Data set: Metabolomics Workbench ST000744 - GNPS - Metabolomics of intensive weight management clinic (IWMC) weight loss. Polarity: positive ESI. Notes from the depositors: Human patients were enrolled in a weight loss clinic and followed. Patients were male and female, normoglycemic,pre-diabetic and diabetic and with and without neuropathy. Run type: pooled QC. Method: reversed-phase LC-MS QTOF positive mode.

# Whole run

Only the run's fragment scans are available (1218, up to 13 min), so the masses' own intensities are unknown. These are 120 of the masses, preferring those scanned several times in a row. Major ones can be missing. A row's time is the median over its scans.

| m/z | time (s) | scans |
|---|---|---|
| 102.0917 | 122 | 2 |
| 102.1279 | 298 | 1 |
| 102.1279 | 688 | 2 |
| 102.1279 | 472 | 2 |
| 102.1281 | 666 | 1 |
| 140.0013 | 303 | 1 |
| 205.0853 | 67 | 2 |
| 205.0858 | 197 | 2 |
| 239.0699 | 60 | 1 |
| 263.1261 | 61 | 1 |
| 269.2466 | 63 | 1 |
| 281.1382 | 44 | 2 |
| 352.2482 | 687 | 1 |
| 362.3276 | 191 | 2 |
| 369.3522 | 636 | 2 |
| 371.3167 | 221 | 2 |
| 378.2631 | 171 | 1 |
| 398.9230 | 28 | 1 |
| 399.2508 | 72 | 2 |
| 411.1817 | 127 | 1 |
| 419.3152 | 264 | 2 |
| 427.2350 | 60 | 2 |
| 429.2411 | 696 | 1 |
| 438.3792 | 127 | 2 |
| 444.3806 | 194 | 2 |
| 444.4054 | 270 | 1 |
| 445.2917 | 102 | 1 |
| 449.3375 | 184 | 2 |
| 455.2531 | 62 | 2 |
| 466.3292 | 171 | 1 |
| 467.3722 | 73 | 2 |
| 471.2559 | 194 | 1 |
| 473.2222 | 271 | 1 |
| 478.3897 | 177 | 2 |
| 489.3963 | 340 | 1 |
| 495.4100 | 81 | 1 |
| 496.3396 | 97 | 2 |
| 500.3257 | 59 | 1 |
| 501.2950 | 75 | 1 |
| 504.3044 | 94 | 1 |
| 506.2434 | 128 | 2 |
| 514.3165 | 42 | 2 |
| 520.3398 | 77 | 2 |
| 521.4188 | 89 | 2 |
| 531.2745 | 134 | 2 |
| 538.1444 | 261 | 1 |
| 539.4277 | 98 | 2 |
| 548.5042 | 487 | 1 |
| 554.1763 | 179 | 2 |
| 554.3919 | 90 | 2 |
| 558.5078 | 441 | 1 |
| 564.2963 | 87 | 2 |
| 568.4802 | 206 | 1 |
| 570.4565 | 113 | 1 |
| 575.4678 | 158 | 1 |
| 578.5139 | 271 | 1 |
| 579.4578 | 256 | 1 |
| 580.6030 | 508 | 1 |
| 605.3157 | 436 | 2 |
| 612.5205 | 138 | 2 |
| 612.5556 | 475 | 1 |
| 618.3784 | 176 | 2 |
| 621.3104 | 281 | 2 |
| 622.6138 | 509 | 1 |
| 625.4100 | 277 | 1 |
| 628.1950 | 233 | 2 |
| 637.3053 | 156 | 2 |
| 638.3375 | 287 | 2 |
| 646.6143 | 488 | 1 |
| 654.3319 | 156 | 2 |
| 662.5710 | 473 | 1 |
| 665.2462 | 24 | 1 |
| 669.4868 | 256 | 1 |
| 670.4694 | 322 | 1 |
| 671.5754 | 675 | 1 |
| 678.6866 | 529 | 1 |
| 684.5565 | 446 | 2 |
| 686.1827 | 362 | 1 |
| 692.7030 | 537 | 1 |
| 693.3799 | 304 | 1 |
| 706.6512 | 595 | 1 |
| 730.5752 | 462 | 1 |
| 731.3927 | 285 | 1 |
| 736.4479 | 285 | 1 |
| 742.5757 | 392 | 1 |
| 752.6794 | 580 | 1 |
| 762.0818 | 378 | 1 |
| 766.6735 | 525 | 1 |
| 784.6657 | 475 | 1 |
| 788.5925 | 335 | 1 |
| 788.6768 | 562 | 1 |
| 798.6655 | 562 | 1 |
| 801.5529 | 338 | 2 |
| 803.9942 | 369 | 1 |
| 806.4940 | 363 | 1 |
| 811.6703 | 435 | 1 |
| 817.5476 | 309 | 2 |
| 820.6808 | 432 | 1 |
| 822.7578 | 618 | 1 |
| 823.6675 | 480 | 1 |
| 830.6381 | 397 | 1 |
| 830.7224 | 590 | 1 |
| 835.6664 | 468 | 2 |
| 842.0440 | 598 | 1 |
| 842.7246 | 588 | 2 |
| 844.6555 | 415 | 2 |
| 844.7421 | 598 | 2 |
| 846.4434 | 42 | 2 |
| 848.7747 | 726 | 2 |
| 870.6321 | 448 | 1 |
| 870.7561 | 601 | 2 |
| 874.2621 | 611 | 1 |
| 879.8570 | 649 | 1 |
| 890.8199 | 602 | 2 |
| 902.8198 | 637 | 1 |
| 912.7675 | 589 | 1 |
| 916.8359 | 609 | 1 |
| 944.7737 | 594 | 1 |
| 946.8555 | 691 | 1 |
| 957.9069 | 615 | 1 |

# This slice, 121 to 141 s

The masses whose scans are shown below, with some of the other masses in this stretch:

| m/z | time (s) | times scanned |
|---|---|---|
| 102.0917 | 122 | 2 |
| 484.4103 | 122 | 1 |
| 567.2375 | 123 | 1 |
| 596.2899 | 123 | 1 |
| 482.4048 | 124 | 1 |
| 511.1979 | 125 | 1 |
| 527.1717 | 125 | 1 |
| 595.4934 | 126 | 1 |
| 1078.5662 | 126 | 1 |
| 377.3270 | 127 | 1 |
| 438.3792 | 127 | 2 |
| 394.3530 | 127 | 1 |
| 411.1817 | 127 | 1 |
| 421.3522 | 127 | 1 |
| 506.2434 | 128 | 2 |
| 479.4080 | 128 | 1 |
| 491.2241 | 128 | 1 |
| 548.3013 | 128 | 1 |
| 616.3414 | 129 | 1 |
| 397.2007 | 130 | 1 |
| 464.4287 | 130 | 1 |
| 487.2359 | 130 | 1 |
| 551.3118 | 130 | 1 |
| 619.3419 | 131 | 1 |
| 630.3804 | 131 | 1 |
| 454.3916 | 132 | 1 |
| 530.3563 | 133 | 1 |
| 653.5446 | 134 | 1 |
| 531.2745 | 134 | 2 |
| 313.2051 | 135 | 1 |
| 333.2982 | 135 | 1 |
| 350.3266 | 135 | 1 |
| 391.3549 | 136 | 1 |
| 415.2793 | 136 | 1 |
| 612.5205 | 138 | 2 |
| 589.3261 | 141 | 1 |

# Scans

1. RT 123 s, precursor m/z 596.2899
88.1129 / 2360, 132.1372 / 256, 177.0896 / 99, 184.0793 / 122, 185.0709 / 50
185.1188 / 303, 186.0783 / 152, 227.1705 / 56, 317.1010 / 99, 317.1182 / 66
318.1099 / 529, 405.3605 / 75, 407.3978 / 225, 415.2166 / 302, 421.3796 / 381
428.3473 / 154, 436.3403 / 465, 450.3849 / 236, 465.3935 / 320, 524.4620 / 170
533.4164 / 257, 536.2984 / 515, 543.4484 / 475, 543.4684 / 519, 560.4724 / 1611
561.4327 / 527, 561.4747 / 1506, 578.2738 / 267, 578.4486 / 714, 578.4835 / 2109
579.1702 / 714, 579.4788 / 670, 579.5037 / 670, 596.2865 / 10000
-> Small ions: 132.1372 C7H18NO+, 88.1129 C5H14N+.

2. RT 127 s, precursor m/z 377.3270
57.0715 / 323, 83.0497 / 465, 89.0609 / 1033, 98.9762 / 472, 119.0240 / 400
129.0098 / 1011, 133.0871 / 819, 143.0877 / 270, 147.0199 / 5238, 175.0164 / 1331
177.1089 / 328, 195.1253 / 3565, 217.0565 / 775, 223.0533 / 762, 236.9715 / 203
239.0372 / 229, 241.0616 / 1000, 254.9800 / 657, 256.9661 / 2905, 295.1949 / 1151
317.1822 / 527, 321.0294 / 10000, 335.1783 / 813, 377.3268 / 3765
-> Ion formula probably C21H45O5+.

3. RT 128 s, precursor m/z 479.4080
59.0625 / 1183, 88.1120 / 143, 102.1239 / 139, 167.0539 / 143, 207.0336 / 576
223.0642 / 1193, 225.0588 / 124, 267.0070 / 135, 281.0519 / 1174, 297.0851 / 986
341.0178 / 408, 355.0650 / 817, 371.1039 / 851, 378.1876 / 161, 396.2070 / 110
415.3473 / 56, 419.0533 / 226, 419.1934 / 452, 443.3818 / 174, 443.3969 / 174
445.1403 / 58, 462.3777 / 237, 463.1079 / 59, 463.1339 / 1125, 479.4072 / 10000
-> Ion formula probably C25H55N2O6+. This ion alone may not settle the call.

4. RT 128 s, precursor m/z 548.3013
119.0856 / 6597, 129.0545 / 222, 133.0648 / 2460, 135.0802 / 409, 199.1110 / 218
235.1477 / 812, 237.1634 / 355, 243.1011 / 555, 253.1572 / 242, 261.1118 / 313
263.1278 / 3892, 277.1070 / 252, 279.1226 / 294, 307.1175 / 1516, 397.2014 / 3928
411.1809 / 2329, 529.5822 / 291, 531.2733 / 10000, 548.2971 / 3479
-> Ion C33H42NO6+, likely [M+NH4]+ of C33H38O6; structure open.

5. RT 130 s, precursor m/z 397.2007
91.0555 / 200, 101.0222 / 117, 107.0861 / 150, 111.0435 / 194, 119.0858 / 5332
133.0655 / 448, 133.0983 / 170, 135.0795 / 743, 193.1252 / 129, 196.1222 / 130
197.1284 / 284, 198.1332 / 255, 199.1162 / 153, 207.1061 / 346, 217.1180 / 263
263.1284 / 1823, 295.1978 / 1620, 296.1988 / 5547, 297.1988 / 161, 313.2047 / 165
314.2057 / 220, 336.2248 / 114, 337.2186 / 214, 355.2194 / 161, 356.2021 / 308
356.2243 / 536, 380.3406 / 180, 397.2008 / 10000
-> Fragments: 263.1284 C15H19O4+, 119.0858 C9H11+. Ion formula probably C24H29O5+.
Ranked candidates for C24H30O6 [M+H-H2O]+:
0.17 Dimethyldibenzylidene sorbitol, Cc1ccc(C2OC3COC(c4ccc(C)c(C)c4)OC3C(C(O)CO)O2)cc1C
0.83 something else

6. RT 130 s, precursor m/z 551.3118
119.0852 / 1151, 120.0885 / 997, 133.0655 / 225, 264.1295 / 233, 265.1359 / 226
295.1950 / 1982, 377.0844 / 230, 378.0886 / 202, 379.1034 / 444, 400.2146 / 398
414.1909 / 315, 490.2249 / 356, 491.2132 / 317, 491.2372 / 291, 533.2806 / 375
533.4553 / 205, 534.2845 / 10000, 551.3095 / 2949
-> Candidate ion formulas, none certain: C32H43N2O6+ 0.48. Losses from the precursor: NH3 to 534.2845. Small ions: 119.0852 C9H11+.

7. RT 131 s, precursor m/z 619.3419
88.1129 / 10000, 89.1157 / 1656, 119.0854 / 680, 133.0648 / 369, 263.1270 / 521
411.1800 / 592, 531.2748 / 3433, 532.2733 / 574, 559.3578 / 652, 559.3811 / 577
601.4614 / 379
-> Small ions: 119.0854 C9H11+, 88.1129 C5H14N+.

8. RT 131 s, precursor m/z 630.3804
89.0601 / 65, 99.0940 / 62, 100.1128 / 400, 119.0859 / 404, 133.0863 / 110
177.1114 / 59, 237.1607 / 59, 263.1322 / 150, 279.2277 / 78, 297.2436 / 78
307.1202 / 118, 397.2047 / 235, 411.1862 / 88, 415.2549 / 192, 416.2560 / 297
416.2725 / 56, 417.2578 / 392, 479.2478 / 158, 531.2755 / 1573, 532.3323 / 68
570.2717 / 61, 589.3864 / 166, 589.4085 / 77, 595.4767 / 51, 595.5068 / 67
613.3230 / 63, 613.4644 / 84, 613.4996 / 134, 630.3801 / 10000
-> Ion formula probably C28H52N7O9+. The call may need more than this one scan.

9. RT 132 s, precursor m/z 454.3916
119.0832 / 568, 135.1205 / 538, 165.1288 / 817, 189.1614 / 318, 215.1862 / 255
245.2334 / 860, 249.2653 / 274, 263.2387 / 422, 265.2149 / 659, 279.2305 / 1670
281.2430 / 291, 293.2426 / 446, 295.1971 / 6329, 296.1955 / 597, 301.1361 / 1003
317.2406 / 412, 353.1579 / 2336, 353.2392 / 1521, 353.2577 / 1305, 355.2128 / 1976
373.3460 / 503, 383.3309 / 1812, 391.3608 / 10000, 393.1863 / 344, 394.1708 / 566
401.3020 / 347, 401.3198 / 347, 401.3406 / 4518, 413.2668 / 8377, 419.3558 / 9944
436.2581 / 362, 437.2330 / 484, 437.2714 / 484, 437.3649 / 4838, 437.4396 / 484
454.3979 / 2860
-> Losses from the precursor: NH3 to 437.3649, H2O + NH3 to 419.3558.

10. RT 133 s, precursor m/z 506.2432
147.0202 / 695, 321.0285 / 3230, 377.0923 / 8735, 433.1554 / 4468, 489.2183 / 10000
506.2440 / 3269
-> Peaks explained: 489.2183 C23H39O7P2+, 377.0923 C15H23O7P2+. Ion C23H42NO7P2+, likely [M+NH4]+ of C23H38O7P2; structure open.
Ranked candidates for C23H38O7P2 [M+NH4]+:
0.18 CC(C)(C)c1cc(C(C)(C)C)c(OP2OCC3(CO2)COP(=O)(O)OC3)c(C(C)(C)C)c1 (in silico)
0.82 something else

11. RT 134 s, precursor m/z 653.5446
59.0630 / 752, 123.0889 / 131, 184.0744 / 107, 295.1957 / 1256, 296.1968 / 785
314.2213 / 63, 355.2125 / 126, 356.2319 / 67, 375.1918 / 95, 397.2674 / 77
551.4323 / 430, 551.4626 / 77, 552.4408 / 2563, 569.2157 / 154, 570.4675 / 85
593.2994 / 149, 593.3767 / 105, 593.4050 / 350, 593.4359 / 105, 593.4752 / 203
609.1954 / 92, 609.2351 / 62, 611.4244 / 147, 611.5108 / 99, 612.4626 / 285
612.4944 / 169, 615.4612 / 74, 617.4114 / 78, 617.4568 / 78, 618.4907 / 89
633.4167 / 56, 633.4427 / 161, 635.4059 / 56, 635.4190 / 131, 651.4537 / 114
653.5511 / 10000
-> Ion formula probably C38H73N2O6+. This ion alone may not settle the call.

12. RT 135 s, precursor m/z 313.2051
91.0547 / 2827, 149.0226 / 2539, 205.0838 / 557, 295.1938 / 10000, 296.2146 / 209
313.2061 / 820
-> Candidate ion formulas, none certain: C16H30N2O2P+ 0.45. Losses from the precursor: H2O to 295.1938. Small ions: 91.0547 C7H7+. Commonly read as 91.0547 (benzyl or tropylium), though other structures fit.

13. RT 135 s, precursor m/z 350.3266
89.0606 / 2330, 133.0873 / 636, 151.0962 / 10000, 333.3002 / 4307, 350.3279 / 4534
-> Tentatively 2-[2-(2-tridecoxyethoxy)ethoxy]ethanol, CCCCCCCCCCCCCOCCOCCOCCO or a related isomer (C19H40O4, [M+NH4]+). Likely class: Organooxygen compounds.

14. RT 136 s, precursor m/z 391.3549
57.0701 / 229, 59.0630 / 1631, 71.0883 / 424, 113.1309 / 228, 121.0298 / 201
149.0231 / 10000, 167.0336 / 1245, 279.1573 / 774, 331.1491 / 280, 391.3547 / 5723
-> Ion formula probably C21H47N2O4+. This ion alone may not settle the call.

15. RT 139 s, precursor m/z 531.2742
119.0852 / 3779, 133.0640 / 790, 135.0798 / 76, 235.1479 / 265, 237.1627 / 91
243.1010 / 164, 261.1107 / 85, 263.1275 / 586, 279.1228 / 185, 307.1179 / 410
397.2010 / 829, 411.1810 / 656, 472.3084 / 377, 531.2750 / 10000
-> Ion formula probably C33H39O6+. This ion alone may not settle the call.

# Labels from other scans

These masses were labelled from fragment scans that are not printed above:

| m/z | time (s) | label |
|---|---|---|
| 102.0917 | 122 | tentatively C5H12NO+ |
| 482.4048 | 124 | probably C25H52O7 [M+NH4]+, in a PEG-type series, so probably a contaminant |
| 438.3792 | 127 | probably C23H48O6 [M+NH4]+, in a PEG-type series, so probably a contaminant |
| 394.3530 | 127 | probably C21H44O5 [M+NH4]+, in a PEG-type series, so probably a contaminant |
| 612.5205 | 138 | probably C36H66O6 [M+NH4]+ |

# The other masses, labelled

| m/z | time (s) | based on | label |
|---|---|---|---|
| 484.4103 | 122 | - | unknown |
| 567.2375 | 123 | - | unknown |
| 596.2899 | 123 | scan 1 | unknown |
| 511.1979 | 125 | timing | probably [M+Na]+ of the molecule that gives 506.2434 (C23H38O7P2) |
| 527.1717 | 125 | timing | probably [M+K]+ of the molecule that gives 506.2434 (C23H38O7P2) |
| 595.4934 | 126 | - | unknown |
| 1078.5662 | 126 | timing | probably [2M+NH4]+ of the molecule that gives 548.3013 (C33H38O6) |
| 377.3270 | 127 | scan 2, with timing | probably [M+H]+ of the molecule that gives 394.3530 (C21H44O5), in a PEG-type series, so probably a contaminant |
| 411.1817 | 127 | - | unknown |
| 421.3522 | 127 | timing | probably [M+H]+ of the molecule that gives 438.3792 (C23H48O6), in a PEG-type series, so probably a contaminant |
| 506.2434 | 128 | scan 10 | probably C23H38O7P2 [M+NH4]+ |
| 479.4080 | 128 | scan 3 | tentatively C25H55N2O6+ |
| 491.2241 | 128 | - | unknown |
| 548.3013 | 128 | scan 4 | probably C33H38O6 [M+NH4]+ |
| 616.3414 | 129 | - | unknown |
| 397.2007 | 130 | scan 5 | tentatively C24H29O5+ |
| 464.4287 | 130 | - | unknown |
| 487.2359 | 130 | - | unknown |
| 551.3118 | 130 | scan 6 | unknown |
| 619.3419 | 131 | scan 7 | unknown |
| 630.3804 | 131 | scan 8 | tentatively C28H52N7O9+ |
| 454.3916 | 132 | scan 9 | unknown |
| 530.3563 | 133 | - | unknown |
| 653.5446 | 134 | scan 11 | tentatively C38H73N2O6+ |
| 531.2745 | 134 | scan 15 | tentatively C33H39O6+ |
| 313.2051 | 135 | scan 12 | unknown |
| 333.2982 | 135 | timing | probably [M+H]+ of the molecule that gives 350.3266 (tentatively 2-[2-(2-tridecoxyethoxy)ethoxy]ethanol or an isomer), usually a lab contaminant |
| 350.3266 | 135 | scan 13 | tentatively 2-[2-(2-tridecoxyethoxy)ethoxy]ethanol or an isomer, C19H40O4 [M+NH4]+, usually a lab contaminant |
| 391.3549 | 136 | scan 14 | tentatively C21H47N2O4+ |
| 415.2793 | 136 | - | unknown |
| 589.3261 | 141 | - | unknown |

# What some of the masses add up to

- At 127 s, 2 masses probably come from one molecule, C23H48O6, in a PEG-type series, so probably a contaminant: 438.3792 [M+NH4]+ and 421.3522 [M+H]+.
- At 127 s, 2 masses probably come from one molecule, C21H44O5, in a PEG-type series, so probably a contaminant: 394.3530 [M+NH4]+ and 377.3270 [M+H]+.
- At 128 s, 3 masses probably come from one molecule, C23H38O7P2: 506.2434 [M+NH4]+, 511.1979 [M+Na]+ and 527.1717 [M+K]+.
- At 128 s, 2 masses probably come from one molecule, C33H38O6: 548.3013 [M+NH4]+ and 1078.5662 [2M+NH4]+.
- At 135 s, 2 masses probably come from one molecule, tentatively 2-[2-(2-tridecoxyethoxy)ethoxy]ethanol or an isomer (C19H40O4), usually a lab contaminant: 350.3266 [M+NH4]+ and 333.2982 [M+H]+.